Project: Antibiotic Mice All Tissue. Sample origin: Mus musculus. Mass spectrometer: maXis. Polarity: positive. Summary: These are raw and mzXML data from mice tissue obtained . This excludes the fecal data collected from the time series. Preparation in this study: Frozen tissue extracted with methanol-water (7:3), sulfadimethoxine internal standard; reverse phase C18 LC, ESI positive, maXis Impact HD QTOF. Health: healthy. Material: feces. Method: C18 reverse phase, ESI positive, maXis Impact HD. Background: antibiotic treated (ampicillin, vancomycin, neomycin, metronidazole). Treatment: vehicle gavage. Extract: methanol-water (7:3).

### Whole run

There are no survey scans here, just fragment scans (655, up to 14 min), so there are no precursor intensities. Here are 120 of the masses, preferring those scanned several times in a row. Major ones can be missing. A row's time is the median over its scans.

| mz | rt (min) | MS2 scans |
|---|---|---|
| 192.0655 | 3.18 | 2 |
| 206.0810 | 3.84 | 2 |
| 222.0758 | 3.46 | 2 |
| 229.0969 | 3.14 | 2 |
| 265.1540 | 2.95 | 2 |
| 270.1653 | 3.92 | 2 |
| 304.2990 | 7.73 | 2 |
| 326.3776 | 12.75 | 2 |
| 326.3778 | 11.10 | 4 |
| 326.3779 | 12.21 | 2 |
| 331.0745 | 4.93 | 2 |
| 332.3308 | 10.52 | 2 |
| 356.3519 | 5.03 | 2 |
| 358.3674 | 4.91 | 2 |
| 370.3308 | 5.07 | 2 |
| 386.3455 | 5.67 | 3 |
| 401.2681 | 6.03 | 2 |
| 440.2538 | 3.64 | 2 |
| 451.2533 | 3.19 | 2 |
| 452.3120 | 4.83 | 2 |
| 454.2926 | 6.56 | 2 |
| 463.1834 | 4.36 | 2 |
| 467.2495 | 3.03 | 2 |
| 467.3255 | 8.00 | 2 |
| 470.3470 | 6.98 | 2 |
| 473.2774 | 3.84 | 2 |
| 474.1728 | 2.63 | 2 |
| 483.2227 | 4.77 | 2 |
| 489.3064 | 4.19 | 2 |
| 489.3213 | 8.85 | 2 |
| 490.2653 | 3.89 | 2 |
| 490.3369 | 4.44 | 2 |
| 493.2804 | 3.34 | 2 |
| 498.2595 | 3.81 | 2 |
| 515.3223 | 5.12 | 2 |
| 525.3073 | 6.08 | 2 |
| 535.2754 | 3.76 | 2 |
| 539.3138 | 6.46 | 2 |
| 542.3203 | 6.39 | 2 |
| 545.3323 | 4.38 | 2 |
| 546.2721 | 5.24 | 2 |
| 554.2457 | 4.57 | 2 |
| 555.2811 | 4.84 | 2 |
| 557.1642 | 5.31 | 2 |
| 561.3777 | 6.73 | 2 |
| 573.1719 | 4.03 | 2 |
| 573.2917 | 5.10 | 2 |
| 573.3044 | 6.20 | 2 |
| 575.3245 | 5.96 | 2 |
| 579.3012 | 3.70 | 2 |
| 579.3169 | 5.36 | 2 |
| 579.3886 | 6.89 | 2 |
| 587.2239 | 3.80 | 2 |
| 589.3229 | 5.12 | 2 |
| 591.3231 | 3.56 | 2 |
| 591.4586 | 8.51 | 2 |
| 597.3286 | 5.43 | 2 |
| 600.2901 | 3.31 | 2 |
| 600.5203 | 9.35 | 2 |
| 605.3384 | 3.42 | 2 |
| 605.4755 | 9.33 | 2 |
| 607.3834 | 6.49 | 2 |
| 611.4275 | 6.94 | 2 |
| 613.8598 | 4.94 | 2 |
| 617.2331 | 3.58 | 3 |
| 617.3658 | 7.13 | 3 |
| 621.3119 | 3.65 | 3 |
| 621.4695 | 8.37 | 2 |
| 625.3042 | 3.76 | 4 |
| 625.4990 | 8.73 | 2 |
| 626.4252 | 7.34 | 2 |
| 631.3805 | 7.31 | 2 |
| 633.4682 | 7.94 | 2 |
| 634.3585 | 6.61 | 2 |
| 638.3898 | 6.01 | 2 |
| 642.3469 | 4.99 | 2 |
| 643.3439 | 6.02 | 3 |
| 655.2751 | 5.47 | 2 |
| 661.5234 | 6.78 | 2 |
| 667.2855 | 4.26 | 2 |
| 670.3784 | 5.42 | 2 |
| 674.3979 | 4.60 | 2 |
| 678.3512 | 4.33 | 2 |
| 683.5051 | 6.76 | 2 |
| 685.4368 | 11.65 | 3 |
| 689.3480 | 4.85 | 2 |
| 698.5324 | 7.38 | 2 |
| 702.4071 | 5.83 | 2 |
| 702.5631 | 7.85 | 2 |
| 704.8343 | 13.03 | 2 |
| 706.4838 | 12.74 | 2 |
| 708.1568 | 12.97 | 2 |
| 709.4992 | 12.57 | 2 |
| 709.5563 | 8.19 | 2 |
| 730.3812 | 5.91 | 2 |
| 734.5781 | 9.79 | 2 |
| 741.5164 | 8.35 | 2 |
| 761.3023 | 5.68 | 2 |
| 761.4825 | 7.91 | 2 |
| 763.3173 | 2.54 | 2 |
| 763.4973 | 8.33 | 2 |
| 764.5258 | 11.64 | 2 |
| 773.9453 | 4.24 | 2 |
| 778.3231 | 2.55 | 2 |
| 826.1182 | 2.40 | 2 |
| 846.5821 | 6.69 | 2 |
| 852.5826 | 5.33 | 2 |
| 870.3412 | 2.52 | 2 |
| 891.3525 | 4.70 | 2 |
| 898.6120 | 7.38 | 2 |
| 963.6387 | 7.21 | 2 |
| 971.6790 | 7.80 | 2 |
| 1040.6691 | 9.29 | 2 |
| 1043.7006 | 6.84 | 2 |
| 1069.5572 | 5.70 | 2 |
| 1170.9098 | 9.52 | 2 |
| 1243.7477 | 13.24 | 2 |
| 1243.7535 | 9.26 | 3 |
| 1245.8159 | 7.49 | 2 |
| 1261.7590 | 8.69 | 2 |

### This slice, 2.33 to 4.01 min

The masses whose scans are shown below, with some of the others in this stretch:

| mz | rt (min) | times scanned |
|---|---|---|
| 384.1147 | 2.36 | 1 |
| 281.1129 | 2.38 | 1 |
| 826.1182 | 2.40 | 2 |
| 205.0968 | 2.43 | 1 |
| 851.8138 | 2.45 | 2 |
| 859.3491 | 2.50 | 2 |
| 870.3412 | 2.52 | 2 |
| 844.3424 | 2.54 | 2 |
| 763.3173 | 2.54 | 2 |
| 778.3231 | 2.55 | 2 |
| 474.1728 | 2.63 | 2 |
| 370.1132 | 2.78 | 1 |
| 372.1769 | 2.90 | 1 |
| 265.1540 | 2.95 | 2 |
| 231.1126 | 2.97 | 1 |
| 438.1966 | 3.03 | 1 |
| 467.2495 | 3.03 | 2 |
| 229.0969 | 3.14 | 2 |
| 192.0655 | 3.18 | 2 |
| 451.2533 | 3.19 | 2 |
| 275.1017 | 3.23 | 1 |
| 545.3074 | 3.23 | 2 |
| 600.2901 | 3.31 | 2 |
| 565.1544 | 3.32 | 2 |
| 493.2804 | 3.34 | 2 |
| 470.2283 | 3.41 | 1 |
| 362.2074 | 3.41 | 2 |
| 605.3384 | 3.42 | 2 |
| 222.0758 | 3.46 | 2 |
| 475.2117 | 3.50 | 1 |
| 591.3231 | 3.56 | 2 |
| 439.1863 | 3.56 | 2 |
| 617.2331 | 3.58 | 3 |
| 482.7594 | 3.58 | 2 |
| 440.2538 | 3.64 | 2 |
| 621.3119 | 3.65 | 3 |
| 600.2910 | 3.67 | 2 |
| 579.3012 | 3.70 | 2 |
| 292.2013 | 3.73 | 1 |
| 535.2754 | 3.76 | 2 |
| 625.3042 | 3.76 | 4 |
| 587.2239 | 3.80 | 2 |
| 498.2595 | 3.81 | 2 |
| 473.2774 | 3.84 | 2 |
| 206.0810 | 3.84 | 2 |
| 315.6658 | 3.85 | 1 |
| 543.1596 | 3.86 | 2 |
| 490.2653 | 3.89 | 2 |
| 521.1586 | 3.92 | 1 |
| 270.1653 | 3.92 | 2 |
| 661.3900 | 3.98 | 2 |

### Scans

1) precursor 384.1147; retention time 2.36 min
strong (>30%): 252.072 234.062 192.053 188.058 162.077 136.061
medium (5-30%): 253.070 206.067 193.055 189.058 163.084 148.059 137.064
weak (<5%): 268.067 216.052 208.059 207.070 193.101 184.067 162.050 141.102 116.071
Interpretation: Putatively S-N6-succinyladenosine (C14H17N5O8, [M+H]+): O=C(O)CC(Nc1ncnc2c1ncn2C1OC(CO)C(O)C1O)C(=O)O.
Fragment ions:
  252.072 C9H10N5O4+
  234.062 C9H8N5O3+
  206.067 C8H8N5O2+
  192.053 C9H8N2O3+•
  188.058 C10H8N2O2+•
  162.077 C7H8N5+

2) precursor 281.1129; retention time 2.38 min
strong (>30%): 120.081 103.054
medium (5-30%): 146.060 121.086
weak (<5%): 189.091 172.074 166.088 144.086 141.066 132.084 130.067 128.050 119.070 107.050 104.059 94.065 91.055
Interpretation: C13H17N2O5+; most likely C13H16N2O5 as [M+H]+. No structure assigned. Confidence 0.96. Class: Carboxylic acids and derivatives.
Fragment ions:
  146.060 C9H8NO+
  120.081 C8H10N+
  103.054 C8H7+
Structure candidates for C13H16N2O5 [M+H]+, most likely first:
  H-phe-asp-oh, NC(Cc1ccccc1)C(=O)NC(CC(=O)O)C(=O)O: 0.23
  Asp-Phe, NC(CC(=O)O)C(=O)NC(Cc1ccccc1)C(=O)O: 0.04
  CC(NC(=O)NC(Cc1ccccc1)C(=O)O)C(=O)O (in silico): 0.03
  other: 0.70

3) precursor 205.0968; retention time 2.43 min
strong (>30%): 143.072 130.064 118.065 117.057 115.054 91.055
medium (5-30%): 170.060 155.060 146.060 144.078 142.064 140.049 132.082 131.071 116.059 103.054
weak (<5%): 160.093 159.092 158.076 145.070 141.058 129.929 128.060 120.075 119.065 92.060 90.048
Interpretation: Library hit: Tryptophan; C11H12N2O2; [M+H]+; NC(Cc1c[nH]c2ccccc12)C(=O)O.
Fragment ions:
  170.060 C11H8NO+ (H2O + NH3 lost)
  159.092 C10H11N2+ tryptophan immonium
  155.060 C10H7N2+
  146.060 C9H8NO+ (C2H5NO lost)
  143.072 C10H9N+•
  142.064 C10H8N+ (CH5NO2 lost)
  140.049 C10H6N+
  118.065 C8H8N+ (C3H5NO2 lost)
  117.057 C8H7N+•
  115.054 C9H7+ (C2H6N2O2 lost)
  103.054 C8H7+
  91.055 C7H7+

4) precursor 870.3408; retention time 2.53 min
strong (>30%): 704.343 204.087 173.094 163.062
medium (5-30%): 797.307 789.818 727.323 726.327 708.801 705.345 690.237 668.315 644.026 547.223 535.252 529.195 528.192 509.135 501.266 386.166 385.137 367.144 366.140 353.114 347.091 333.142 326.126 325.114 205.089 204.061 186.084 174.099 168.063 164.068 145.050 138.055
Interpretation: Low-mass fragments fit 145.050 C6H9O4+, 138.055 C7H8NO2+.

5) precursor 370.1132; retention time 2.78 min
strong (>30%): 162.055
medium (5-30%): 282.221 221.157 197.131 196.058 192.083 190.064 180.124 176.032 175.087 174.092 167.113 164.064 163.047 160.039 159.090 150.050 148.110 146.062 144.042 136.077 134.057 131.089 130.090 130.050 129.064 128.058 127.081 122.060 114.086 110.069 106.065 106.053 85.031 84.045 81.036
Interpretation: Best ion formula, uncertain: C16H20NO9+. Confidence 0.54.
Fragment ions:
  190.064 C14H8N+
  162.055 C9H8NO2+
  160.039 C9H6NO2+
  130.050 C5H8NO3+
  122.060 C7H8NO+
  106.065 C7H8N+
  84.045 C4H6NO+

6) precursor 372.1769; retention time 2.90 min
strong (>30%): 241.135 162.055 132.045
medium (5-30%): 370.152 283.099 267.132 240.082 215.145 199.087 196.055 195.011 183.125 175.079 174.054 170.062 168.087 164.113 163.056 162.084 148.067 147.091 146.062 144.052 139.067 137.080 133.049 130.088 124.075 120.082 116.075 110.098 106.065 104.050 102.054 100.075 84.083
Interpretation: Low-mass fragments fit 124.075 C7H10NO+, 106.065 C7H8N+, 104.050 C7H6N+.

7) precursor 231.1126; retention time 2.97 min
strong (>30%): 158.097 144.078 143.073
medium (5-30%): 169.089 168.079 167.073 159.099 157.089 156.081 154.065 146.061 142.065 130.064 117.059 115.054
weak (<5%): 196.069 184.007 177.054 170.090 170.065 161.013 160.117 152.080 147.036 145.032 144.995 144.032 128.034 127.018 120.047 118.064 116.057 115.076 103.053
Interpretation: Tetrahydroharman-3-carboxylic acid, C13H14N2O2, [M+H]+, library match (level 2). SMILES CC1NC(C(=O)O)Cc2c1[nH]c1ccccc21.
Fragment ions:
  167.073 C12H9N+•
  158.097 C11H12N+ (C2H3NO2 lost)
  157.089 C11H11N+•
  156.081 C11H10N+ (C2H5NO2 lost)
  154.065 C11H8N+ (C2H7NO2 lost)
  143.073 C10H9N+•
  142.065 C10H8N+ (C3H7NO2 lost)
  118.064 C8H8N+
  115.054 C9H7+

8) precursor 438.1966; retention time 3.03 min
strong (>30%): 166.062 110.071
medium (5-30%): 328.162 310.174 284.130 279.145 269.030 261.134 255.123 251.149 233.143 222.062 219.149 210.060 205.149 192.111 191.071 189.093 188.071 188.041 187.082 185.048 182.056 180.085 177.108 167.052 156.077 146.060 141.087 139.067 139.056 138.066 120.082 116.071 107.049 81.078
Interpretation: Low-mass fragments fit 156.077 C6H10N3O2+, 138.066 C6H8N3O+, 116.071 C5H10NO2+, 110.071 C5H8N3+, 107.049 C7H7O+. Often a marker: 110.071 (histidine immonium); isomers are possible.

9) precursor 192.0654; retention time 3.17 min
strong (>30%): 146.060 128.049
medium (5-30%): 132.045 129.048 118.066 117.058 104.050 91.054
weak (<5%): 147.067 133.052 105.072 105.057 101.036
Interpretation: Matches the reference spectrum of (2-oxo-2,3-dihydro-1H-indol-3-yl)acetic acid. Formula C10H9NO3, ion [M+H]+, structure C(=O)(O)CC1C(=O)Nc2ccccc21. Alternative with the same formula: 2-oxo-1,2,3,4-tetrahydroquinoline-4-carboxylic acid (O=C1CC(C(=O)O)c2ccccc2N1).
Fragment ions:
  146.060 C9H8NO+ (CH2O2 lost)
  132.045 C8H6NO+ (C2H4O2 lost)
  128.049 C9H6N+ (CH2O2 + H2O lost)
  104.050 C7H6N+ (C3H4O3 lost)
  91.054 C7H7+

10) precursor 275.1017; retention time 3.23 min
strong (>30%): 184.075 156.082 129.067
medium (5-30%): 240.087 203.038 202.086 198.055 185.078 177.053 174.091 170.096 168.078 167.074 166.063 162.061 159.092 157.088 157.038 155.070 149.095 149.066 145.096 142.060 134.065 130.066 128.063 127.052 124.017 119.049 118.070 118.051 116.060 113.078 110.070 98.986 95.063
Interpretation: Low-mass fragments fit 170.096 C12H12N+, 159.092 C10H11N2+, 155.070 C8H11O3+.

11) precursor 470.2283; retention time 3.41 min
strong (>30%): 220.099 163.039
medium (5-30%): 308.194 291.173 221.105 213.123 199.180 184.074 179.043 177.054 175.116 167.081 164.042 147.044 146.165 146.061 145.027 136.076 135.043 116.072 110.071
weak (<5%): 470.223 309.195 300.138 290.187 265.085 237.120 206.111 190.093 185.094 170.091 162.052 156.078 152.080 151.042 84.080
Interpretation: [M+H]+ of C25H31N3O6: Di-caffeoyl-spermidine, O=C(C=Cc1ccc(O)c(O)c1)NCCCCNCCCNC(=O)C=Cc1ccc(O)c(O)c1, or an isomer much like it. Confidence 0.92.
Fragment ions:
  470.223 C25H32N3O6+ precursor
  291.173 C19H21N3+•
  290.187 C16H24N3O2+
  265.085 C17H13O3+
  220.099 C15H12N2+•
  213.123 C10H17N2O3+
  199.180 C11H23N2O+
  177.054 C10H9O3+
  167.081 C8H11N2O2+
  163.039 C9H7O3+
  147.044 C9H7O2+
  146.165 C7H20N3+
  146.061 C9H8NO+
  136.076 C8H10NO+
  110.071 C5H8N3+
  84.080 C5H10N+
Structure candidates for C25H31N3O6 [M+H]+, most likely first:
  Di-caffeoyl-spermidine, O=C(C=Cc1ccc(O)c(O)c1)NCCCCNCCCNC(=O)C=Cc1ccc(O)c(O)c1: 0.42
  NCCCCN(CCCNC(=O)C=Cc1ccc(O)c(O)c1)C(=O)C=Cc1ccc(O)c(O)c1: 0.15
  NCCCN(CCCCNC(=O)C=Cc1ccc(O)c(O)c1)C(=O)C=Cc1ccc(O)c(O)c1: 0.04
  other: 0.39

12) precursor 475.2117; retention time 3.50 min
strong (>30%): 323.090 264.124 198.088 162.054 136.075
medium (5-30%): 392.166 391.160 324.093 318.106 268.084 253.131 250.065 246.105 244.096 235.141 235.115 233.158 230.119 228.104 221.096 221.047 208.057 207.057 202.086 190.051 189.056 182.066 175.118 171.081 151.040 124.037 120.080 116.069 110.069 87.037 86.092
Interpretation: Low-mass fragments fit 136.075 C8H10NO+, 120.080 C8H10N+. Often a marker: 136.075 (tyrosine immonium), 120.080 (phenylalanine immonium); isomers are possible.

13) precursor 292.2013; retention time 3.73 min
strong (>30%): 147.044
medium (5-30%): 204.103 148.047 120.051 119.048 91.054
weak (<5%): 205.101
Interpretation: C16H26N3O2+; most likely C16H25N3O2 as [M+H]+. No structure assigned. Confidence 0.95.
Fragment ions:
  204.103 C12H14NO2+ (C4H12N2 lost)
  147.044 C9H7O2+
  119.048 C8H7O+
  91.054 C7H7+
Structure candidates for C16H25N3O2 [M+H]+, most likely first:
  p-Coumaroyl spermidine, NCCCNCCCCNC(=O)C=Cc1ccc(O)cc1: 0.18
  NCCCCNCCCNC(=O)C=Cc1ccc(O)cc1 (in silico): 0.16
  other: 0.66

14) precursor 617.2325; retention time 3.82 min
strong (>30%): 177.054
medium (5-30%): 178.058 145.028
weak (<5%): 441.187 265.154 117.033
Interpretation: Level 3: related to the [M+H]+ ion of Diferuloyl putrescine, COc1cc(C=CC(=O)NCCCCNC(=O)C=Cc2ccc(O)c(OC)c2)ccc1O, with +C6H8O6 (+176.0321 Da). (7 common, 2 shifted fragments) That gives C30H36N2O12 ([M+H]+). The formula is firmer than the structure.
Fragment ions:
  441.187 C20H29N2O9+
  265.154 C14H21N2O3+
  177.054 C10H9O3+
  145.028 C9H5O2+
  117.033 C8H5O+

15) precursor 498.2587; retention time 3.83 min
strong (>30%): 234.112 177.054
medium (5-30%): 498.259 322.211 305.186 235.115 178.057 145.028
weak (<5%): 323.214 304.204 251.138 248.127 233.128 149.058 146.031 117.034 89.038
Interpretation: C27H35N3O6, seen as [M+H]+. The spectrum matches Di-feruloyl-spermidine, COc1cc(C=CC(=O)NCCCCNCCCNC(=O)C=Cc2ccc(O)c(OC)c2)ccc1O (MSI level 2).
Fragment ions:
  498.259 C27H36N3O6+ precursor
  322.211 C17H28N3O3+
  305.186 C17H25N2O3+
  234.112 C13H16NO3+
  177.054 C10H9O3+ feruloyl acylium
  145.028 C9H5O2+

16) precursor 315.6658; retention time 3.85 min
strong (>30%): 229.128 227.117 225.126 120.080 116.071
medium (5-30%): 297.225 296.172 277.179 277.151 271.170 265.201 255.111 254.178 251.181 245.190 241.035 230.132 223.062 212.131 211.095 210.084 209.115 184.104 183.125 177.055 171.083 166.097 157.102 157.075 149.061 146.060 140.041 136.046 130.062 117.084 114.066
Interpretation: Low-mass fragments fit 114.066 C4H8N3O+.

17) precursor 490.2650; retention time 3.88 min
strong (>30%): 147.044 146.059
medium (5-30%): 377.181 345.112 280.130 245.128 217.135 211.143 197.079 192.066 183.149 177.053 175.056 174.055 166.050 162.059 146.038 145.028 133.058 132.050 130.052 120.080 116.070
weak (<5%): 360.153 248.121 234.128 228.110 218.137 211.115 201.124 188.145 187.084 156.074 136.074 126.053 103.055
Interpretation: C24H36N5O6+; most likely C24H35N5O6 as [M+H]+. No structure assigned. Confidence 0.92.
Fragment ions:
  377.181 C18H25N4O5+
  280.130 C13H18N3O4+
  245.128 C14H17N2O2+
  234.128 C17H16N+
  211.143 C9H17N5O+•
  192.066 C10H10NO3+
  183.149 C10H19N2O+
  177.053 C8H7N3O2+•
  174.055 C10H8NO2+
  166.050 C8H8NO3+
  147.044 C9H7O2+
  146.059 C9H8NO+
  145.028 C9H5O2+
  120.080 C8H10N+
  116.070 C5H10NO2+
  103.055 C8H7+

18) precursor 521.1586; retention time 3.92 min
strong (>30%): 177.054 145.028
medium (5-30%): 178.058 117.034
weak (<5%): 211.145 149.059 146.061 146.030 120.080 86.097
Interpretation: Composition C24H29N2O9S+; not identified further. Confidence 0.99.
Fragment ions:
  177.054 C10H9O3+
  145.028 C9H5O2+

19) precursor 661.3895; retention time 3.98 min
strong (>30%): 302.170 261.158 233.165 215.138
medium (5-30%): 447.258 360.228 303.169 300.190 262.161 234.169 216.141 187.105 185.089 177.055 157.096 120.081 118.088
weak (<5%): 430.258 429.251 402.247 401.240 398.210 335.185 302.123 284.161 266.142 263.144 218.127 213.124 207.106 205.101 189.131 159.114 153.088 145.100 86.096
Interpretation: C33H53N6O8+; most likely C33H52N6O8 as [M+H]+. No structure assigned. Confidence 0.96.
Fragment ions:
  447.258 C23H35N4O5+
  360.228 C20H30N3O3+
  303.169 C17H23N2O3+
  233.165 C14H21N2O+
  177.055 C10H9O3+
  120.081 C8H10N+
Structure candidates for C33H52N6O8 [M+H]+, most likely first:
  CC(C)CC(NC(=O)C(N)Cc1ccccc1)C(=O)NC(C(=O)NC(CO)C(=O)N1CCCC1C(=O)NC(C(=O)O)C(C)C)C(C)C (in silico): 0.09
  CCC(C)C(NC(=O)C(N)Cc1ccccc1)C(=O)NC(C(=O)NC(CO)C(=O)N1CCCC1C(=O)NC(C(=O)O)C(C)C)C(C)C (in silico): 0.05
  other: 0.86

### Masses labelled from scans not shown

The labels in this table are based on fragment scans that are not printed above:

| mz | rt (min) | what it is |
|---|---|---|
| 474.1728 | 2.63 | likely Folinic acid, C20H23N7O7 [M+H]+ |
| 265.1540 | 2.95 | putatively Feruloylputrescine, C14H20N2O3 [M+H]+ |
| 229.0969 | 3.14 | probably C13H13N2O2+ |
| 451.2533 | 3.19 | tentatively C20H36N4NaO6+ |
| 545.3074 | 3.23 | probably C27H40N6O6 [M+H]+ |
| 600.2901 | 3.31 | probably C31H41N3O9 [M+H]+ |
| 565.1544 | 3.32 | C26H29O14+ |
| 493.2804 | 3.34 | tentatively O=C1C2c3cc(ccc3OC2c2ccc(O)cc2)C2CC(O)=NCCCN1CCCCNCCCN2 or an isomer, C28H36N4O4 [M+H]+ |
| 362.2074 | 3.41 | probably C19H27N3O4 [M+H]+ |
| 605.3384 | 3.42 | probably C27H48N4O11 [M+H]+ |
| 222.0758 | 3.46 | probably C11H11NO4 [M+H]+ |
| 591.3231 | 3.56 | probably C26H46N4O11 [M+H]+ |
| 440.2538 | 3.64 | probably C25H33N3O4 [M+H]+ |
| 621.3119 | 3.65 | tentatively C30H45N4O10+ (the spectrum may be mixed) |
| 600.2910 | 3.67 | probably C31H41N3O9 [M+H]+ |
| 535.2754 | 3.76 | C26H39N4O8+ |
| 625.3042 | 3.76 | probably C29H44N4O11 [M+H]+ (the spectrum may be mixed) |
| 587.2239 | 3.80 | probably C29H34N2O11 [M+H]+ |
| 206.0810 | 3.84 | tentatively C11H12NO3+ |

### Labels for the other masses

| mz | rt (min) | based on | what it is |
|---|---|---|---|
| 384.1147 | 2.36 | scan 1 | putatively S-N6-succinyladenosine, C14H17N5O8 [M+H]+ |
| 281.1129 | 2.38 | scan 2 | probably C13H16N2O5 [M+H]+ |
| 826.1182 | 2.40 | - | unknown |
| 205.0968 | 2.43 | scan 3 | putatively Tryptophan, C11H12N2O2 [M+H]+ |
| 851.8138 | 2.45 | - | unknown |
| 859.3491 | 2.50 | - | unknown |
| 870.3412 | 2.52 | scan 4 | unknown |
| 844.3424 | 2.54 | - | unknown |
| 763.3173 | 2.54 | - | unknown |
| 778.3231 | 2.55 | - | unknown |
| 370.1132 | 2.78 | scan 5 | tentatively C16H20NO9+ |
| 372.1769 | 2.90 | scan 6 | unknown |
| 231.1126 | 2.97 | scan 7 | putatively Tetrahydroharman-3-carboxylic acid, C13H14N2O2 [M+H]+ |
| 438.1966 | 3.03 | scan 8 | unknown |
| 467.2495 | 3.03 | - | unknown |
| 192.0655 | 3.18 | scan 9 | putatively (2-oxo-2,3-dihydro-1H-indol-3-yl)acetic acid or an isomer, C10H9NO3 [M+H]+ |
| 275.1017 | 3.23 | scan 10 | unknown |
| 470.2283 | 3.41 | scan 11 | Di-caffeoyl-spermidine or an isomer, C25H31N3O6 [M+H]+ |
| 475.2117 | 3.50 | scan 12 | unknown |
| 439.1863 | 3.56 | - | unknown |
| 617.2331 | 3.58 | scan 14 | probably C30H36N2O12 [M+H]+ |
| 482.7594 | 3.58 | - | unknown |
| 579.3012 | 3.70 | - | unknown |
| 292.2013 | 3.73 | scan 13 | probably C16H25N3O2 [M+H]+ |
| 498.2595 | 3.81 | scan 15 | putatively Di-feruloyl-spermidine, C27H35N3O6 [M+H]+ |
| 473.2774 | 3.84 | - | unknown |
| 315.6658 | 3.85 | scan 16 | unknown |
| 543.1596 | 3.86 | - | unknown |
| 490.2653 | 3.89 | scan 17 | probably C24H35N5O6 [M+H]+ |
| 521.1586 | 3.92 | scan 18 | C24H29N2O9S+ |
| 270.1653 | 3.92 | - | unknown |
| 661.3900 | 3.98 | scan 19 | probably C33H52N6O8 [M+H]+ |